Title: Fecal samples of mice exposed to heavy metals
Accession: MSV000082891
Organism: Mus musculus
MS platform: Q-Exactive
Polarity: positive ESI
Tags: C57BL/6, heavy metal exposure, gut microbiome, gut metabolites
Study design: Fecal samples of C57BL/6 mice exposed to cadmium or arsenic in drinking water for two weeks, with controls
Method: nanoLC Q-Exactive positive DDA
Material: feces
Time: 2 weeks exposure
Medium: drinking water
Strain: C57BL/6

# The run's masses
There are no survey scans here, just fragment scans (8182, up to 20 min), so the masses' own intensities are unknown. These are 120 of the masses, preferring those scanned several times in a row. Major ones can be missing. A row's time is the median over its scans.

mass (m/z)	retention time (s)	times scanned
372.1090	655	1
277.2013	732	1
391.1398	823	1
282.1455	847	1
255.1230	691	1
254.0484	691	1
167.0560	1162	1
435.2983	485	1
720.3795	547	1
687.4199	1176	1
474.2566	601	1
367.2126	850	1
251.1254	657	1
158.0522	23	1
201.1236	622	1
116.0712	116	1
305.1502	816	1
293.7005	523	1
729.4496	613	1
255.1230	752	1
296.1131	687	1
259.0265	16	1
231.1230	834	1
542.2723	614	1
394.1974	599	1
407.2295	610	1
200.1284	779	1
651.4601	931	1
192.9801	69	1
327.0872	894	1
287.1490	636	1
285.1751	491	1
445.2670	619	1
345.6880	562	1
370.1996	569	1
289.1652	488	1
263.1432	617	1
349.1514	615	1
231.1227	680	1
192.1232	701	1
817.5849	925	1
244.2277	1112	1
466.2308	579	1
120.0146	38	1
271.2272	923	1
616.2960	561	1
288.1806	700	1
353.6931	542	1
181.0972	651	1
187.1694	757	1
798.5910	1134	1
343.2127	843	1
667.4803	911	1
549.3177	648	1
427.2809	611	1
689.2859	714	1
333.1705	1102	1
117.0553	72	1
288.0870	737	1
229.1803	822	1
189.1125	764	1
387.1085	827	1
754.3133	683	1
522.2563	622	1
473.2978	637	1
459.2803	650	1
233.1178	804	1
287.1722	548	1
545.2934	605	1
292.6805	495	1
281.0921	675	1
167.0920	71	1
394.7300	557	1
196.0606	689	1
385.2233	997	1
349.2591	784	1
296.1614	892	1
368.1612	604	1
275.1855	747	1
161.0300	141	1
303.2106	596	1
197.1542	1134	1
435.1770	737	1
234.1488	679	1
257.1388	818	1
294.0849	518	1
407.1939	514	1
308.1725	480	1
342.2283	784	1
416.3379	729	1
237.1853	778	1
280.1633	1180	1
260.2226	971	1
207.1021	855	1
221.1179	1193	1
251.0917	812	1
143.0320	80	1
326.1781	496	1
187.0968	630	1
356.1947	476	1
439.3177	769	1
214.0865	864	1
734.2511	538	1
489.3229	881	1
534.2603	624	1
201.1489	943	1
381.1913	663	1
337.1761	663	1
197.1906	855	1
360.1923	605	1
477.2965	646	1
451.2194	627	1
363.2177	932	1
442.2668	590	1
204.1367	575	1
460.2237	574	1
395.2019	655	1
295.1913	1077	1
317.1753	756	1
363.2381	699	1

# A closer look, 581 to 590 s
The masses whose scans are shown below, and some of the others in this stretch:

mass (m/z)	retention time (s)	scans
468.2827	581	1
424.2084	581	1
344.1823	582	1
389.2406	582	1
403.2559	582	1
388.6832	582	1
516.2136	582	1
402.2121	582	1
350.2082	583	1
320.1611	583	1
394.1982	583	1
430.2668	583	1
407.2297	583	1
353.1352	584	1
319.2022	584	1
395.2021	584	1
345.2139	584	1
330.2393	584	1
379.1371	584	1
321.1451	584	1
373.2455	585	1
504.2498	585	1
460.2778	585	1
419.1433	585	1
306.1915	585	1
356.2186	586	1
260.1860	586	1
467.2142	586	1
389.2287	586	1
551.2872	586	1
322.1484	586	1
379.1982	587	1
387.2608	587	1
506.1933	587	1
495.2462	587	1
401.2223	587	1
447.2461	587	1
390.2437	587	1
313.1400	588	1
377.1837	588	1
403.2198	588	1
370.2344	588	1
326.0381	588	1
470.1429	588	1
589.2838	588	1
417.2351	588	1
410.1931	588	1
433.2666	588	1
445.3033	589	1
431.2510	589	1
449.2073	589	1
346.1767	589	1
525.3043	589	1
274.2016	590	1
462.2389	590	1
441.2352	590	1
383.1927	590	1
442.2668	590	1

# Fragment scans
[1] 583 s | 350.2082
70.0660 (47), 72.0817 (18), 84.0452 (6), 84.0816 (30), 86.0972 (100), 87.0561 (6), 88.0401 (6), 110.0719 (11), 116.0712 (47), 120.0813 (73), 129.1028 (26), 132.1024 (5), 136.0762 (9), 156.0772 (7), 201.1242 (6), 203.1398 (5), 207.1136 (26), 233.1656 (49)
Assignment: C18H28N3O4+; most likely C18H27N3O4 as [M+H]+. No structure assigned. (p = 0.97).
Annotated peaks:
- 233.1656 C14H21N2O+
- 207.1136 C11H15N2O2+
- 203.1398 C9H19N2O3+
- 201.1242 C9H17N2O3+
- 156.0772 C6H10N3O2+
- 136.0762 C8H10NO+
- 132.1024 C6H14NO2+
- 129.1028 C6H13N2O+
- 120.0813 C8H10N+
- 116.0712 C5H10NO2+
- 110.0719 C5H8N3+
- 88.0401 C3H6NO2+
- 87.0561 C3H7N2O+
- 86.0972 C5H12N+
- 84.0816 C5H10N+
- 84.0452 C4H6NO+
- 72.0817 C4H10N+
- 70.0660 C4H8N+
Chance of each structure for C18H27N3O4 [M+H]+:
- Leu-Ala-Phe, CC(C)CC(N)C(=O)NC(C)C(=O)NC(Cc1ccccc1)C(=O)O: 0.10
- Ile-Ala-Phe, CCC(C)C(N)C(=O)NC(C)C(=O)NC(Cc1ccccc1)C(=O)O: 0.03
- none of these: 0.87

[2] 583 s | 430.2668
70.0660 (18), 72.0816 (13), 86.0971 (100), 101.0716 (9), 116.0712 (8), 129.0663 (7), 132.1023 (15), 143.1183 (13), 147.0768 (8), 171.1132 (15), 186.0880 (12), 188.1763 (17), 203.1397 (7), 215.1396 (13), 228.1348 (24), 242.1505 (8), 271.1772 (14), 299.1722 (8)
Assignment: Best ion formula, uncertain: C19H36N5O6+. (p = 0.56).
Annotated peaks:
- 299.1722 C13H23N4O4+
- 271.1772 C12H23N4O3+
- 242.1505 C11H20N3O3+
- 228.1348 C10H18N3O3+
- 215.1396 C10H19N2O3+
- 203.1397 C9H19N2O3+
- 188.1763 C9H22N3O+
- 186.0880 C7H12N3O3+
- 171.1132 C8H15N2O2+
- 147.0768 C5H11N2O3+
- 143.1183 C7H15N2O+
- 132.1023 C6H14NO2+
- 129.0663 C5H9N2O2+
- 116.0712 C5H10NO2+
- 101.0716 C4H9N2O+
- 86.0971 C5H12N+
- 72.0816 C4H10N+
- 70.0660 C4H8N+

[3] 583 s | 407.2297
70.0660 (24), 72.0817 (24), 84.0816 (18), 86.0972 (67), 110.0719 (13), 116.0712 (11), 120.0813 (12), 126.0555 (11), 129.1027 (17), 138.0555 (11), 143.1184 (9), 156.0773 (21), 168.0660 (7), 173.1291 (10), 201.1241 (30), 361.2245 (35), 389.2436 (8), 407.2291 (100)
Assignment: Best ion formula, uncertain: C20H31N4O5+. (p = 0.63).
Annotated peaks:
- 407.2291 C20H31N4O5+ precursor
- 361.2245 C19H29N4O3+ (loss of CH2O2)
- 201.1241 C9H17N2O3+
- 173.1291 C8H17N2O2+
- 168.0660 C8H10NO3+
- 156.0773 C6H10N3O2+
- 143.1184 C7H15N2O+
- 138.0555 C7H8NO2+
- 129.1027 C6H13N2O+
- 126.0555 C6H8NO2+
- 120.0813 C8H10N+
- 116.0712 C5H10NO2+
- 110.0719 C5H8N3+
- 86.0972 C5H12N+
- 84.0816 C5H10N+
- 72.0817 C4H10N+
- 70.0660 C4H8N+

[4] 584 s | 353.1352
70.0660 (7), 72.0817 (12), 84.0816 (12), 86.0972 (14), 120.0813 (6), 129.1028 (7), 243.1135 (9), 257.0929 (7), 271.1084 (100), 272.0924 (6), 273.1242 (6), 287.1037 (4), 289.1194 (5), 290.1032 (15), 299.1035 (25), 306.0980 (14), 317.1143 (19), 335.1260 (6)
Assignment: The ion is C16H21N2O7+. (p = 0.93).
Annotated peaks:
- 335.1260 C16H19N2O6+ (loss of H2O)
- 317.1143 C16H17N2O5+ (loss of 2 H2O)
- 306.0980 C15H16NO6+ (loss of CH5NO)
- 299.1035 C16H15N2O4+ (loss of 3 H2O)
- 290.1032 C15H16NO5+ (loss of CH5NO2)
- 289.1194 C15H17N2O4+ (loss of CH2O2 + H2O)
- 287.1037 C15H15N2O4+
- 273.1242 C15H17N2O3+ (loss of CH4O4)
- 272.0924 C15H14NO4+
- 271.1084 C15H15N2O3+
- 257.0929 C14H13N2O3+
- 243.1135 C14H15N2O2+
- 129.1028 C6H13N2O+
- 120.0813 C8H10N+
- 86.0972 C5H12N+
- 84.0816 C5H10N+
- 72.0817 C4H10N+
- 70.0660 C4H8N+

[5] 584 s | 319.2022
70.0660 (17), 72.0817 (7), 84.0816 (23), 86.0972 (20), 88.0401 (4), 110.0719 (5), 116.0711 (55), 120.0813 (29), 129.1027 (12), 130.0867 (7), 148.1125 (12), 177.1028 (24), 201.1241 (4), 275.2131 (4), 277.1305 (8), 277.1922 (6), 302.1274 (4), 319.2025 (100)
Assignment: Level 4: C18H26N2O3 | [M+H]+.
Annotated peaks:
- 319.2025 C18H27N2O3+ precursor
- 277.1922 C16H25N2O2+ (loss of C2H2O)
- 275.2131 C17H27N2O+ (loss of CO2)
- 201.1241 C9H17N2O3+
- 177.1028 C10H13N2O+
- 148.1125 C10H14N+
- 130.0867 C6H12NO2+
- 129.1027 C6H13N2O+
- 120.0813 C8H10N+
- 116.0711 C5H10NO2+
- 88.0401 C3H6NO2+
- 86.0972 C5H12N+
- 84.0816 C5H10N+
- 72.0817 C4H10N+
- 70.0660 C4H8N+

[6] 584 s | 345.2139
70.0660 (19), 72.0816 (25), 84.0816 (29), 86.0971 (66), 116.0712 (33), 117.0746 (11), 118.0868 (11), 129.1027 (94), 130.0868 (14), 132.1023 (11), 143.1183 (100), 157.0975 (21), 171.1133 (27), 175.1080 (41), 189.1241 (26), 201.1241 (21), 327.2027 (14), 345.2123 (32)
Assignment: C15H29N4O5+; most likely C15H28N4O5 as [M+H]+. No structure assigned. (p = 0.90).
Annotated peaks:
- 345.2123 C15H29N4O5+ precursor
- 201.1241 C9H17N2O3+
- 189.1241 C8H17N2O3+
- 175.1080 C7H15N2O3+
- 171.1133 C8H15N2O2+
- 157.0975 C7H13N2O2+
- 143.1183 C7H15N2O+
- 132.1023 C6H14NO2+
- 130.0868 C6H12NO2+
- 129.1027 C6H13N2O+
- 118.0868 C5H12NO2+
- 116.0712 C5H10NO2+
- 86.0971 C5H12N+
- 84.0816 C5H10N+
- 72.0816 C4H10N+
- 70.0660 C4H8N+
Chance of each structure for C15H28N4O5 [M+H]+:
- CCC(C)C(NC(=O)CN)C(=O)NC(C(=O)NCC(=O)O)C(C)C (in silico): 0.07
- CCC(C)C(N)C(=O)NCC(=O)NC(C(=O)NCC(=O)O)C(C)C (in silico): 0.06
- none of these: 0.87

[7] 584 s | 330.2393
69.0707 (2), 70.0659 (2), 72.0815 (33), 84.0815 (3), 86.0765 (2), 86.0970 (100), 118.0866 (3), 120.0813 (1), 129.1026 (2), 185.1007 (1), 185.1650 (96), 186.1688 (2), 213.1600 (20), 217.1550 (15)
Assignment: C16H32N3O4+; most likely C16H31N3O4 as [M+H]+. No structure assigned. (p = 0.99).
Annotated peaks:
- 217.1550 C10H21N2O3+
- 213.1600 C11H21N2O2+
- 185.1650 C10H21N2O+
- 86.0970 C5H12N+
- 72.0815 C4H10N+
Chance of each structure for C16H31N3O4 [M+H]+:
- Leu-Val-Val, CC(C)CC(N)C(=O)NC(C(=O)NC(C(=O)O)C(C)C)C(C)C: 0.11
- Ile-Val-Val, CCC(C)C(N)C(=O)NC(C(=O)NC(C(=O)O)C(C)C)C(C)C: 0.05
- Val-Ile-Val, CCC(C)C(NC(=O)C(N)C(C)C)C(=O)NC(C(=O)O)C(C)C: 0.05
- Val-Leu-Val, CC(C)CC(NC(=O)C(N)C(C)C)C(=O)NC(C(=O)O)C(C)C: 0.03
- none of these: 0.76

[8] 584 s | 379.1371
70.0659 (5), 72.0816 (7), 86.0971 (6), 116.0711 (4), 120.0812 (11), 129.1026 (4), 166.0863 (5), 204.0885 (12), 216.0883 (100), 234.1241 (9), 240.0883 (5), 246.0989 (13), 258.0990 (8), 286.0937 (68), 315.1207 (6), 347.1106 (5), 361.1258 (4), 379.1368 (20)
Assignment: C15H19N6O6+; most likely C15H18N6O6 as [M+H]+. No structure assigned. (p = 0.90).
Annotated peaks:
- 379.1368 C15H19N6O6+ precursor
- 347.1106 C14H15N6O5+ (loss of CH4O)
- 315.1207 C14H15N6O3+ (loss of CH2O2 + H2O)
- 286.0937 C10H14N4O6+•
- 234.1241 C12H16N3O2+
- 166.0863 C9H12NO2+
- 129.1026 C6H13N2O+
- 120.0812 C8H10N+
- 116.0711 C5H10NO2+
- 86.0971 C5H12N+
- 72.0816 C4H10N+
- 70.0659 C4H8N+
Chance of each structure for C15H18N6O6 [M+H]+:
- COC(=O)NC(C(=O)O)C(O)Cc1c(C)nc2n(C)c3nc[nH]c3c(=O)n12 (in silico): 0.22
- none of these: 0.78

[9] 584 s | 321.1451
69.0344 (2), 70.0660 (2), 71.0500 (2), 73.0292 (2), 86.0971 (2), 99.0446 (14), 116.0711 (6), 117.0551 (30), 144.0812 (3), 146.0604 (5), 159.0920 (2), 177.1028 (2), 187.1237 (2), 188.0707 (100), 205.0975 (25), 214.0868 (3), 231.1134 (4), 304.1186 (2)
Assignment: C16H21N2O5+; most likely C16H20N2O5 as [M+H]+. No structure assigned. (p = 0.93).
Annotated peaks:
- 231.1134 C13H15N2O2+ (loss of C3H6O3)
- 205.0975 C11H13N2O2+
- 188.0707 C11H10NO2+
- 146.0604 C9H8NO+
- 117.0551 C5H9O3+
- 116.0711 C5H10NO2+
- 99.0446 C5H7O2+
Chance of each structure for C16H20N2O5 [M+H]+:
- NC(Cc1cn(C2CC(O)C(CO)O2)c2ccccc12)C(=O)O (in silico): 0.19
- none of these: 0.81

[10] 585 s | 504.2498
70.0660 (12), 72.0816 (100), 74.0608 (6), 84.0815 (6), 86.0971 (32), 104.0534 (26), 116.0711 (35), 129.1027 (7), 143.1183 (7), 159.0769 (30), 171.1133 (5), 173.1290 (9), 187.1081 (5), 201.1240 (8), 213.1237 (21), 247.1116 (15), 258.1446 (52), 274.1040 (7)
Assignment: C21H38N5O7S+; most likely C21H37N5O7S as [M+H]+. No structure assigned. (p = 0.78).
Annotated peaks:
- 274.1040 C10H16N3O6+
- 258.1446 C17H22S+•
- 213.1237 C10H17N2O3+
- 201.1240 C9H17N2O3+
- 187.1081 C8H15N2O3+
- 173.1290 C8H17N2O2+
- 171.1133 C8H15N2O2+
- 159.0769 C6H11N2O3+
- 143.1183 C7H15N2O+
- 129.1027 C6H13N2O+
- 116.0711 C5H10NO2+
- 104.0534 C4H10NS+
- 86.0971 C5H12N+
- 84.0815 C5H10N+
- 74.0608 C3H8NO+
- 72.0816 C4H10N+
- 70.0660 C4H8N+

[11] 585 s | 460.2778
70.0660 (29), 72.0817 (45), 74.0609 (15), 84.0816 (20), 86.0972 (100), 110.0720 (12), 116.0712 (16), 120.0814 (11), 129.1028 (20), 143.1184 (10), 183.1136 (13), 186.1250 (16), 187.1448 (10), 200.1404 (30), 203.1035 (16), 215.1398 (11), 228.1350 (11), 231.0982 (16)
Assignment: Best ion formula, uncertain: C20H38N5O7+. Another ion of the same compound would help confirm this. (p = 0.66).
Annotated peaks:
- 231.0982 C9H15N2O5+
- 228.1350 C10H18N3O3+
- 215.1398 C10H19N2O3+
- 203.1035 C8H15N2O4+
- 200.1404 C9H18N3O2+
- 187.1448 C9H19N2O2+
- 186.1250 C8H16N3O2+
- 183.1136 C9H15N2O2+
- 143.1184 C7H15N2O+
- 129.1028 C6H13N2O+
- 120.0814 C8H10N+
- 116.0712 C5H10NO2+
- 110.0720 C5H8N3+
- 86.0972 C5H12N+
- 84.0816 C5H10N+
- 74.0609 C3H8NO+
- 72.0817 C4H10N+
- 70.0660 C4H8N+

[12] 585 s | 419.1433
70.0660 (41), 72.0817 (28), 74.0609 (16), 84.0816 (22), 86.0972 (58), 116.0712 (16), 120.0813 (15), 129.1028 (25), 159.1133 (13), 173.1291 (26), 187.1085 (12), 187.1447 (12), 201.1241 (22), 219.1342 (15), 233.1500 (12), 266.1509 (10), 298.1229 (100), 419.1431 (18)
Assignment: By mass alone: 129.1028 C6H13N2O+, 120.0813 C8H10N+, 116.0712 C5H10NO2+, 86.0972 C5H12N+, 84.0816 C5H10N+, 74.0609 C3H8NO+, 72.0817 C4H10N+, 70.0660 C4H8N+. Possible markers: 86.0972 (leucine or isoleucine immonium), 84.0816 (lysine or pipecolate immonium), 70.0660 (proline immonium).

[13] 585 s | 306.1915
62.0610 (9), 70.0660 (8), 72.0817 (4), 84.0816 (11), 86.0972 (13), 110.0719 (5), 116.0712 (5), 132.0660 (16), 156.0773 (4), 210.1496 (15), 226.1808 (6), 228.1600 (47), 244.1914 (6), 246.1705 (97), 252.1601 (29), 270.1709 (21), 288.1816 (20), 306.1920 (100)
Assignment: C14H28NO6+; most likely C14H27NO6 as [M+H]+. No structure assigned. (p = 0.97).
Annotated peaks:
- 306.1920 C14H28NO6+ precursor
- 288.1816 C14H26NO5+ (loss of H2O)
- 270.1709 C14H24NO4+ (loss of 2 H2O)
- 252.1601 C14H22NO3+ (loss of 3 H2O)
- 246.1705 C12H24NO4+ (loss of C2H4O2)
- 244.1914 C13H26NO3+ (loss of CH2O3)
- 228.1600 C12H22NO3+ (loss of C2H6O3)
- 226.1808 C13H24NO2+ (loss of CH4O4)
- 210.1496 C12H20NO2+
- 132.0660 C5H10NO3+
- 116.0712 C5H10NO2+
- 86.0972 C5H12N+
- 84.0816 C5H10N+
- 72.0817 C4H10N+
- 70.0660 C4H8N+
- 62.0610 C2H8NO+

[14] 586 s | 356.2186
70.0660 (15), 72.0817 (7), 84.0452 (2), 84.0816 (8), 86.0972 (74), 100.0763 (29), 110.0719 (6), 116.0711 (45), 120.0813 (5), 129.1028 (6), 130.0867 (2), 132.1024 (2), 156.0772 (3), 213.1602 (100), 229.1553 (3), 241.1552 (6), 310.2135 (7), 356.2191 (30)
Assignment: C17H30N3O5+; most likely C17H29N3O5 as [M+H]+. No structure assigned. (p = 0.99). Class: Carboxylic acids and derivatives.
Annotated peaks:
- 356.2191 C17H30N3O5+ precursor
- 310.2135 C16H28N3O3+ (loss of CH2O2)
- 241.1552 C12H21N2O3+
- 213.1602 C11H21N2O2+
- 129.1028 C6H13N2O+
- 120.0813 C8H10N+
- 116.0711 C5H10NO2+
- 110.0719 C5H8N3+
- 100.0763 C5H10NO+
- 86.0972 C5H12N+
- 84.0816 C5H10N+
- 72.0817 C4H10N+
- 70.0660 C4H8N+

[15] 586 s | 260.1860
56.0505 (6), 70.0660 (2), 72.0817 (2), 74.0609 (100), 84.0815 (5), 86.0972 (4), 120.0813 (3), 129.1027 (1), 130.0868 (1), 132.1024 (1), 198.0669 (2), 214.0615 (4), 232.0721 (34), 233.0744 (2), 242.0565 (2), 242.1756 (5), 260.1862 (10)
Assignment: Best ion formula, uncertain: C13H26NO4+. (p = 0.63).
Annotated peaks:
- 260.1862 C13H26NO4+ precursor
- 242.1756 C13H24NO3+ (loss of H2O)
- 84.0815 C5H10N+
- 74.0609 C3H8NO+
- 56.0505 C3H6N+

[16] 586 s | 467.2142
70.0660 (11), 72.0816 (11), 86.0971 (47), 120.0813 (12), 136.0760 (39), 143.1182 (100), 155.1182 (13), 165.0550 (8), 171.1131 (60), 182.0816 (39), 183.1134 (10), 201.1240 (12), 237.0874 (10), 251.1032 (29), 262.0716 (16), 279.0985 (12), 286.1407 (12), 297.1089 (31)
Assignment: C21H31N4O8+; most likely C21H30N4O8 as [M+H]+. No structure assigned. (p = 0.95).
Annotated peaks:
- 297.1089 C13H17N2O6+
- 286.1407 C12H20N3O5+
- 279.0985 C13H15N2O5+
- 262.0716 C13H12NO5+
- 251.1032 C12H15N2O4+
- 237.0874 C11H13N2O4+
- 201.1240 C9H17N2O3+
- 183.1134 C9H15N2O2+
- 182.0816 C9H12NO3+
- 171.1131 C8H15N2O2+
- 165.0550 C9H9O3+
- 155.1182 C8H15N2O+
- 143.1182 C7H15N2O+
- 136.0760 C8H10NO+
- 120.0813 C8H10N+
- 86.0971 C5H12N+
- 72.0816 C4H10N+
- 70.0660 C4H8N+
Chance of each structure for C21H30N4O8 [M+H]+:
- CCC(C)C(N)C(=O)NCC(=O)NC(CC(=O)O)C(=O)NC(Cc1ccc(O)cc1)C(=O)O (in silico): 0.17
- none of these: 0.83

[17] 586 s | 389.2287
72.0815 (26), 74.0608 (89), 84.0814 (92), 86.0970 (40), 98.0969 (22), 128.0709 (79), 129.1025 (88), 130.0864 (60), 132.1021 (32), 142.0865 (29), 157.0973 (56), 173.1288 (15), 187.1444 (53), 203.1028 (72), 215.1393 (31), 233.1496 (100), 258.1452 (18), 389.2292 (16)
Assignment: Best ion formula, uncertain: C18H33N2O7+. This scan alone may not settle the call. (p = 0.52).
Annotated peaks:
- 389.2292 C18H33N2O7+ precursor
- 215.1393 C10H19N2O3+
- 203.1028 C8H15N2O4+
- 187.1444 C9H19N2O2+
- 173.1288 C8H17N2O2+
- 157.0973 C7H13N2O2+
- 142.0865 C7H12NO2+
- 132.1021 C6H14NO2+
- 130.0864 C6H12NO2+
- 129.1025 C6H13N2O+
- 128.0709 C6H10NO2+
- 98.0969 C6H12N+
- 86.0970 C5H12N+
- 84.0814 C5H10N+
- 74.0608 C3H8NO+
- 72.0815 C4H10N+

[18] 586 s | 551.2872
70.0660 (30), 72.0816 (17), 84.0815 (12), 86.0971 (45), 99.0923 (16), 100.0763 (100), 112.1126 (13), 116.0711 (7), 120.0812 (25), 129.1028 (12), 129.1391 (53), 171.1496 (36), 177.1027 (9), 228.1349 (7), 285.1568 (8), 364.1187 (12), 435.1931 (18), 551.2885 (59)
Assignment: Candidate ion formulas, none certain: C30H39N4O6+, score 0.23. By mass alone: 129.1391 C7H17N2+, 129.1028 C6H13N2O+, 120.0812 C8H10N+, 116.0711 C5H10NO2+, 112.1126 C7H14N+, 100.0763 C5H10NO+, 99.0923 C5H11N2+, 86.0971 C5H12N+, 84.0815 C5H10N+, 72.0816 C4H10N+, 70.0660 C4H8N+. Possible markers: 120.0812 (phenylalanine immonium), 86.0971 (leucine or isoleucine immonium), 70.0660 (proline immonium).

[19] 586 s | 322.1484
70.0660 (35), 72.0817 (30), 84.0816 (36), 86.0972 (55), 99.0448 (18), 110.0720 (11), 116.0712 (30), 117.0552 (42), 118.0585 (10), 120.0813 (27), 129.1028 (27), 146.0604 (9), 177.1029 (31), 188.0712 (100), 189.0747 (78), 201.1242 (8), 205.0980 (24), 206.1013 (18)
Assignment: C16H21N2O5+; most likely C16H20N2O5 as [M+H]+. No structure assigned. What was isolated is the M+1 isotope of that ion. (p = 0.78)

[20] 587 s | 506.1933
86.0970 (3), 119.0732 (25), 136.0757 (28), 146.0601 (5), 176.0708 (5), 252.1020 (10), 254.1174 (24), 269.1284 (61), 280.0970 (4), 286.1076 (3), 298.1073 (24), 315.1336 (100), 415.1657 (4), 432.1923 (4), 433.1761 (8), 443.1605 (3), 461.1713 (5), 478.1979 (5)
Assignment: C27H28N3O7+; most likely C27H27N3O7 as [M+H]+. No structure assigned. (p = 0.98). Class: Carboxylic acids and derivatives.
Annotated peaks:
- 478.1979 C26H28N3O6+ (loss of CO)
- 461.1713 C26H25N2O6+ (loss of CH3NO)
- 315.1336 C14H21NO7+•
- 298.1073 C14H18O7+•
- 269.1284 C13H19NO5+•
- 254.1174 C13H18O5+•
- 176.0708 C10H10NO2+
- 146.0601 C9H8NO+
- 136.0757 C8H10NO+
- 119.0732 C8H9N+•
Chance of each structure for C27H27N3O7 [M+H]+:
- NC1Cc2ccc(O)c(c2)Oc2ccc(cc2)CC(C(=O)O)NC(=O)C(Cc2ccc(O)cc2)NC1=O (in silico): 0.14
- NC1Cc2ccc(cc2)Oc2cc(ccc2O)CC(C(=O)O)N=C(O)C(Cc2ccc(O)cc2)N=C1O (in silico): 0.03
- none of these: 0.83

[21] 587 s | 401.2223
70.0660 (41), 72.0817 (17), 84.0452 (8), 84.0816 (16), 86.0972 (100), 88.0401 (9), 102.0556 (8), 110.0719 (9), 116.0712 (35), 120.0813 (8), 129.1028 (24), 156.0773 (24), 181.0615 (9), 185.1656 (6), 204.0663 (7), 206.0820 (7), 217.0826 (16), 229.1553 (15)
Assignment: Candidate ion formulas, none certain: C18H33N4O4S+, score 0.10. By mass alone: 156.0773 C6H10N3O2+, 129.1028 C6H13N2O+, 120.0813 C8H10N+, 116.0712 C5H10NO2+, 110.0719 C5H8N3+, 102.0556 C4H8NO2+, 88.0401 C3H6NO2+, 86.0972 C5H12N+, 84.0816 C5H10N+, 84.0452 C4H6NO+, 72.0817 C4H10N+, 70.0660 C4H8N+. Possible markers: 86.0972 (leucine or isoleucine immonium), 84.0816 (lysine or pipecolate immonium), 70.0660 (proline immonium).

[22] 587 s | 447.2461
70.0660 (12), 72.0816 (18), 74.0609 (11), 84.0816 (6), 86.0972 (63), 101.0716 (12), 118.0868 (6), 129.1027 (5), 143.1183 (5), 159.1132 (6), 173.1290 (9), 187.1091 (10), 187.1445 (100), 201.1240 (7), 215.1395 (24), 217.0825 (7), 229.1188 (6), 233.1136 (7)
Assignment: C19H35N4O8+; most likely C19H34N4O8 as [M+H]+. No structure assigned. (p = 1.00).
Annotated peaks:
- 233.1136 C9H17N2O5+
- 229.1188 C10H17N2O4+
- 217.0825 C8H13N2O5+
- 215.1395 C10H19N2O3+
- 201.1240 C9H17N2O3+
- 187.1445 C9H19N2O2+
- 187.1091 C8H15N2O3+
- 173.1290 C8H17N2O2+
- 159.1132 C7H15N2O2+
- 143.1183 C7H15N2O+
- 129.1027 C6H13N2O+
- 118.0868 C5H12NO2+
- 101.0716 C4H9N2O+
- 86.0972 C5H12N+
- 84.0816 C5H10N+
- 74.0609 C3H8NO+
- 72.0816 C4H10N+
- 70.0660 C4H8N+

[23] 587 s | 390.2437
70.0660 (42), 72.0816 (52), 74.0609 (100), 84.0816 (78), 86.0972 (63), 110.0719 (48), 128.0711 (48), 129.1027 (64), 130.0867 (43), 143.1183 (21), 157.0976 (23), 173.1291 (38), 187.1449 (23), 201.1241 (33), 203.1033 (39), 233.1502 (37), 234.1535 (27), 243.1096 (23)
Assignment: C17H33N4O6+; most likely C17H32N4O6 as [M+H]+. No structure assigned. What was isolated is the M+1 isotope of that ion. (p = 0.74)

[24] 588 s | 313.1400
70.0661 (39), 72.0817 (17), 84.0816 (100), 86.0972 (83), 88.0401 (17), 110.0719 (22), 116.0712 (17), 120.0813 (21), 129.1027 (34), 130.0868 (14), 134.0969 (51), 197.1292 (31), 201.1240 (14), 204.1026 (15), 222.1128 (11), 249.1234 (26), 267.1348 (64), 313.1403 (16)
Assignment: Best ion formula, uncertain: C14H21N2O6+. (p = 0.58).
Annotated peaks:
- 313.1403 C14H21N2O6+ precursor
- 267.1348 C13H19N2O4+ (loss of CH2O2)
- 222.1128 C12H16NO3+ (loss of C2H5NO3)
- 204.1026 C12H14NO2+
- 201.1240 C9H17N2O3+
- 197.1292 C10H17N2O2+
- 134.0969 C9H12N+
- 130.0868 C6H12NO2+
- 129.1027 C6H13N2O+
- 120.0813 C8H10N+
- 116.0712 C5H10NO2+
- 88.0401 C3H6NO2+
- 86.0972 C5H12N+
- 84.0816 C5H10N+
- 72.0817 C4H10N+
- 70.0661 C4H8N+
Chance of each structure for C14H17NO6 [M+NH4]+:
- 2-[[(1R)-1-carboxy-2-phenylethyl]amino]pentanedioic acid, O=C(O)CCC(NC(Cc1ccccc1)C(=O)O)C(=O)O: 0.12
- none of these: 0.88

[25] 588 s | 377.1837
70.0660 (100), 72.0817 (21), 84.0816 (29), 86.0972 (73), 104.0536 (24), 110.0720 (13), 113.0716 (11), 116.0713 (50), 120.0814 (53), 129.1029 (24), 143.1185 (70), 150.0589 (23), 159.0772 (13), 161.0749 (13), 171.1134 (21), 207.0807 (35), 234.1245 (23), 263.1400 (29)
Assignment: [M+H]+ of C18H24N4O5; a weak lead is Asn-Phe-Pro, NC(=O)CC(N)C(=O)NC(Cc1ccccc1)C(=O)N1CCCC1C(=O)O or something close to it. (p = 0.50).
Annotated peaks:
- 263.1400 C14H19N2O3+
- 234.1245 C12H16N3O2+
- 207.0807 C15H11O+
- 171.1134 C8H15N2O2+
- 159.0772 C6H11N2O3+
- 143.1185 C7H15N2O+
- 129.1029 C6H13N2O+
- 120.0814 C8H10N+
- 116.0713 C5H10NO2+
- 113.0716 C5H9N2O+
- 110.0720 C5H8N3+
- 86.0972 C5H12N+
- 84.0816 C5H10N+
- 72.0817 C4H10N+
- 70.0660 C4H8N+

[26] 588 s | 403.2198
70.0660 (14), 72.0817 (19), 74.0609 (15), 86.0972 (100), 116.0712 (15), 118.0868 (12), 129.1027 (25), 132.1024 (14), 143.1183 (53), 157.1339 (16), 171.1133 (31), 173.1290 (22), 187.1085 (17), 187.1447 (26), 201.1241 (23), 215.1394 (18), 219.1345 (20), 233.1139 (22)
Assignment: C17H31N4O7+; most likely C17H30N4O7 as [M+H]+. No structure assigned. (p = 0.95). Class: Polypeptides.
Annotated peaks:
- 233.1139 C9H17N2O5+
- 219.1345 C9H19N2O4+
- 215.1394 C10H19N2O3+
- 201.1241 C9H17N2O3+
- 187.1447 C9H19N2O2+
- 187.1085 C8H15N2O3+
- 173.1290 C8H17N2O2+
- 171.1133 C8H15N2O2+
- 157.1339 C8H17N2O+
- 143.1183 C7H15N2O+
- 132.1024 C6H14NO2+
- 129.1027 C6H13N2O+
- 118.0868 C5H12NO2+
- 116.0712 C5H10NO2+
- 86.0972 C5H12N+
- 74.0609 C3H8NO+
- 72.0817 C4H10N+
- 70.0660 C4H8N+

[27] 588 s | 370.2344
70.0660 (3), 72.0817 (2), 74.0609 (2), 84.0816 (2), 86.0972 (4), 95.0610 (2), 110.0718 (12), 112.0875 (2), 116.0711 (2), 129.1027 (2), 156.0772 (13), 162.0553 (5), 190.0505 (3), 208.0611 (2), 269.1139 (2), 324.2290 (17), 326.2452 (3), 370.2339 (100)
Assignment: Best ion formula, uncertain: C18H32N3O5+. This scan alone may not settle the call. (p = 0.62).
Annotated peaks:
- 370.2339 C18H32N3O5+ precursor
- 326.2452 C17H32N3O3+ (loss of CO2)
- 324.2290 C17H30N3O3+ (loss of CH2O2)
- 269.1139 C12H17N2O5+
- 190.0505 C10H8NO3+
- 162.0553 C9H8NO2+
- 156.0772 C6H10N3O2+
- 129.1027 C6H13N2O+
- 116.0711 C5H10NO2+
- 112.0875 C5H10N3+
- 110.0718 C5H8N3+
- 95.0610 C5H7N2+
- 86.0972 C5H12N+
- 84.0816 C5H10N+
- 74.0609 C3H8NO+
- 72.0817 C4H10N+
- 70.0660 C4H8N+

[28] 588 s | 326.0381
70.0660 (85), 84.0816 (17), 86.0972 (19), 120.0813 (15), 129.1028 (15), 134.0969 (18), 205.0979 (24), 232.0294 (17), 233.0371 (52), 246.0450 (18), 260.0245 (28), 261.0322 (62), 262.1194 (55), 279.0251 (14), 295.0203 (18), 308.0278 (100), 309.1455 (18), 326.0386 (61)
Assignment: [M+H]+ of C11H11N5O3S2, probably Urothion, CSc1c(C(O)CO)sc2nc3nc(N)[nH]c(=O)c3nc12. (p = 0.73).
Annotated peaks:
- 326.0386 C11H12N5O3S2+ precursor
- 308.0278 C11H10N5O2S2+ (loss of H2O)
- 295.0203 C10H9N5O2S2+•
- 279.0251 C10H9N5OS2+•
- 261.0322 C10H7N5O2S+•
- 260.0245 C10H6N5O2S+
- 246.0450 C10H8N5OS+ (loss of CH4O2S)
- 233.0371 C9H7N5OS+•
- 232.0294 C9H6N5OS+ (loss of C2H6O2S)
- 205.0979 C9H11N5O+•
- 134.0969 C9H12N+
- 120.0813 C8H10N+
- 70.0660 C4H8N+
Chance of each structure for C11H11N5O3S2 [M+H]+:
- Urothion, CSc1c(C(O)CO)sc2nc3nc(N)[nH]c(=O)c3nc12: 0.73
- none of these: 0.27

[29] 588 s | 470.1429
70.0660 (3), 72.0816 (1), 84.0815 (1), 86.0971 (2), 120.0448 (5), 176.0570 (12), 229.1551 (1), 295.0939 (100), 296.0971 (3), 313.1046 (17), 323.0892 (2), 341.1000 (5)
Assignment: C20H20N7O7+; most likely C20H19N7O7 as [M+H]+. No structure assigned. (p = 0.98).
Annotated peaks:
- 341.1000 C15H13N6O4+
- 295.0939 C13H15N2O6+
- 120.0448 C7H6NO+
Chance of each structure for C20H19N7O7 [M+H]+:
- N=c1nc(O)c2nc(CN(C=O)c3ccc(C(=O)NC(CCC(=O)O)C(=O)O)cc3)cnc2[nH]1: 0.45
- none of these: 0.55

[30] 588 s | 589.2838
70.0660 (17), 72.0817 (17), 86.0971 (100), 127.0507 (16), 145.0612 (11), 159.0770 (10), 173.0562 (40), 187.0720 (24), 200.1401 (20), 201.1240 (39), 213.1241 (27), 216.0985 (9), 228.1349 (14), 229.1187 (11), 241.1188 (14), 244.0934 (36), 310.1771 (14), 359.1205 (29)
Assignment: C24H41N6O11+; most likely C24H40N6O11 as [M+H]+. No structure assigned. (p = 0.96). Class: Carboxylic acids and derivatives.
Annotated peaks:
- 359.1205 C13H19N4O8+
- 310.1771 C15H24N3O4+
- 244.0934 C9H14N3O5+
- 241.1188 C11H17N2O4+
- 229.1187 C10H17N2O4+
- 228.1349 C10H18N3O3+
- 216.0985 C8H14N3O4+
- 213.1241 C10H17N2O3+
- 201.1240 C9H17N2O3+
- 200.1401 C9H18N3O2+
- 187.0720 C7H11N2O4+
- 173.0562 C6H9N2O4+
- 159.0770 C6H11N2O3+
- 145.0612 C5H9N2O3+
- 127.0507 C5H7N2O2+
- 86.0971 C5H12N+
- 72.0817 C4H10N+
- 70.0660 C4H8N+

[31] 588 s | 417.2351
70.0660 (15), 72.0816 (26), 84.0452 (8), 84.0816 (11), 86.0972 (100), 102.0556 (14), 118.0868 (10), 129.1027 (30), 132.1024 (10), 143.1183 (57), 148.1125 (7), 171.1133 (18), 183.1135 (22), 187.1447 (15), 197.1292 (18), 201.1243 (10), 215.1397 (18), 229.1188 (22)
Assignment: C18H33N4O7+; most likely C18H32N4O7 as [M+H]+. No structure assigned. (p = 0.95). Class: Polypeptides.
Annotated peaks:
- 229.1188 C10H17N2O4+
- 215.1397 C10H19N2O3+
- 201.1243 C9H17N2O3+
- 197.1292 C10H17N2O2+
- 187.1447 C9H19N2O2+
- 183.1135 C9H15N2O2+
- 171.1133 C8H15N2O2+
- 148.1125 C10H14N+
- 143.1183 C7H15N2O+
- 132.1024 C6H14NO2+
- 129.1027 C6H13N2O+
- 118.0868 C5H12NO2+
- 102.0556 C4H8NO2+
- 86.0972 C5H12N+
- 84.0816 C5H10N+
- 84.0452 C4H6NO+
- 72.0816 C4H10N+
- 70.0660 C4H8N+

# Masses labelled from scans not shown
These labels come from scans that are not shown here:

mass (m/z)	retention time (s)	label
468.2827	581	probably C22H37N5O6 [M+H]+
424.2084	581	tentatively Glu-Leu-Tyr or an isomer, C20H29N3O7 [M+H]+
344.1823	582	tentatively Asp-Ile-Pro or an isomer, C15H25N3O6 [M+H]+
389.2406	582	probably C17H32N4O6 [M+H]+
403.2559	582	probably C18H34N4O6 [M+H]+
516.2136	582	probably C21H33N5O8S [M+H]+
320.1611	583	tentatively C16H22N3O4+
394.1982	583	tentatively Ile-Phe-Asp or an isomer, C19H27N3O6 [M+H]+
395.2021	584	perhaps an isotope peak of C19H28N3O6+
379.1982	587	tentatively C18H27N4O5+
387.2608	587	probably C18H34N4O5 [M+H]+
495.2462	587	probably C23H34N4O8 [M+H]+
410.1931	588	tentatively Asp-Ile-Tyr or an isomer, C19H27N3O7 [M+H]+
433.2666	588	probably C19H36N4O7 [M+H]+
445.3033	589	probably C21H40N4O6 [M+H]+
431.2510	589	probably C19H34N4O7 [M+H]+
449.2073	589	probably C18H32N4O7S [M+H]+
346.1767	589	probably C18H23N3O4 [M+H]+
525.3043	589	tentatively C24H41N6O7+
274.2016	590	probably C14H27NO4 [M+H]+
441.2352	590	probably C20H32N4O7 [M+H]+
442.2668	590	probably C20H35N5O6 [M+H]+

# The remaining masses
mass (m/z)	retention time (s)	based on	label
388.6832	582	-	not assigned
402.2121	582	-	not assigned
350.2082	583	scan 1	probably C18H27N3O4 [M+H]+
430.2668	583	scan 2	tentatively C19H36N5O6+
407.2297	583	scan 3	tentatively C20H31N4O5+
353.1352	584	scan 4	C16H21N2O7+
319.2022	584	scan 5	probably C18H26N2O3 [M+H]+
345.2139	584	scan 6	probably C15H28N4O5 [M+H]+
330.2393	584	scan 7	probably C16H31N3O4 [M+H]+
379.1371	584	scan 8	probably C15H18N6O6 [M+H]+
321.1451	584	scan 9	probably C16H20N2O5 [M+H]+
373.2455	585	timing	probably [M+NH4]+ of the molecule that gives 356.2186 (C17H29N3O5)
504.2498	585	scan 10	probably C21H37N5O7S [M+H]+
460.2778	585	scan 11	tentatively C20H38N5O7+
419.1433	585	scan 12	not assigned
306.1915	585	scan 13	probably C14H27NO6 [M+H]+
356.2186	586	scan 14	probably C17H29N3O5 [M+H]+
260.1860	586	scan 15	tentatively C13H26NO4+
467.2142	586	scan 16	probably C21H30N4O8 [M+H]+
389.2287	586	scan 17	tentatively C18H33N2O7+
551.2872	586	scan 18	not assigned
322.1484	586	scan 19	perhaps an isotope peak of C16H21N2O5+
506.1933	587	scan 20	probably C27H27N3O7 [M+H]+
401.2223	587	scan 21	not assigned
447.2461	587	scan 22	probably C19H34N4O8 [M+H]+
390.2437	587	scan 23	perhaps an isotope peak of C17H33N4O6+
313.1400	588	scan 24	tentatively C14H21N2O6+
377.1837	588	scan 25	tentatively Asn-Phe-Pro or an isomer, C18H24N4O5 [M+H]+
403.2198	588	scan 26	probably C17H30N4O7 [M+H]+
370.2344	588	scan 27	tentatively C18H32N3O5+
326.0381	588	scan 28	likely Urothion, C11H11N5O3S2 [M+H]+
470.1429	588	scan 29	probably C20H19N7O7 [M+H]+
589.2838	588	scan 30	probably C24H40N6O11 [M+H]+
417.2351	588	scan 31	probably C18H32N4O7 [M+H]+
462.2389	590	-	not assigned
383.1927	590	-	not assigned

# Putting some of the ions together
- At 586 s, 2 masses probably come from one molecule, C17H29N3O5: 356.2186 [M+H]+ and 373.2455 [M+NH4]+.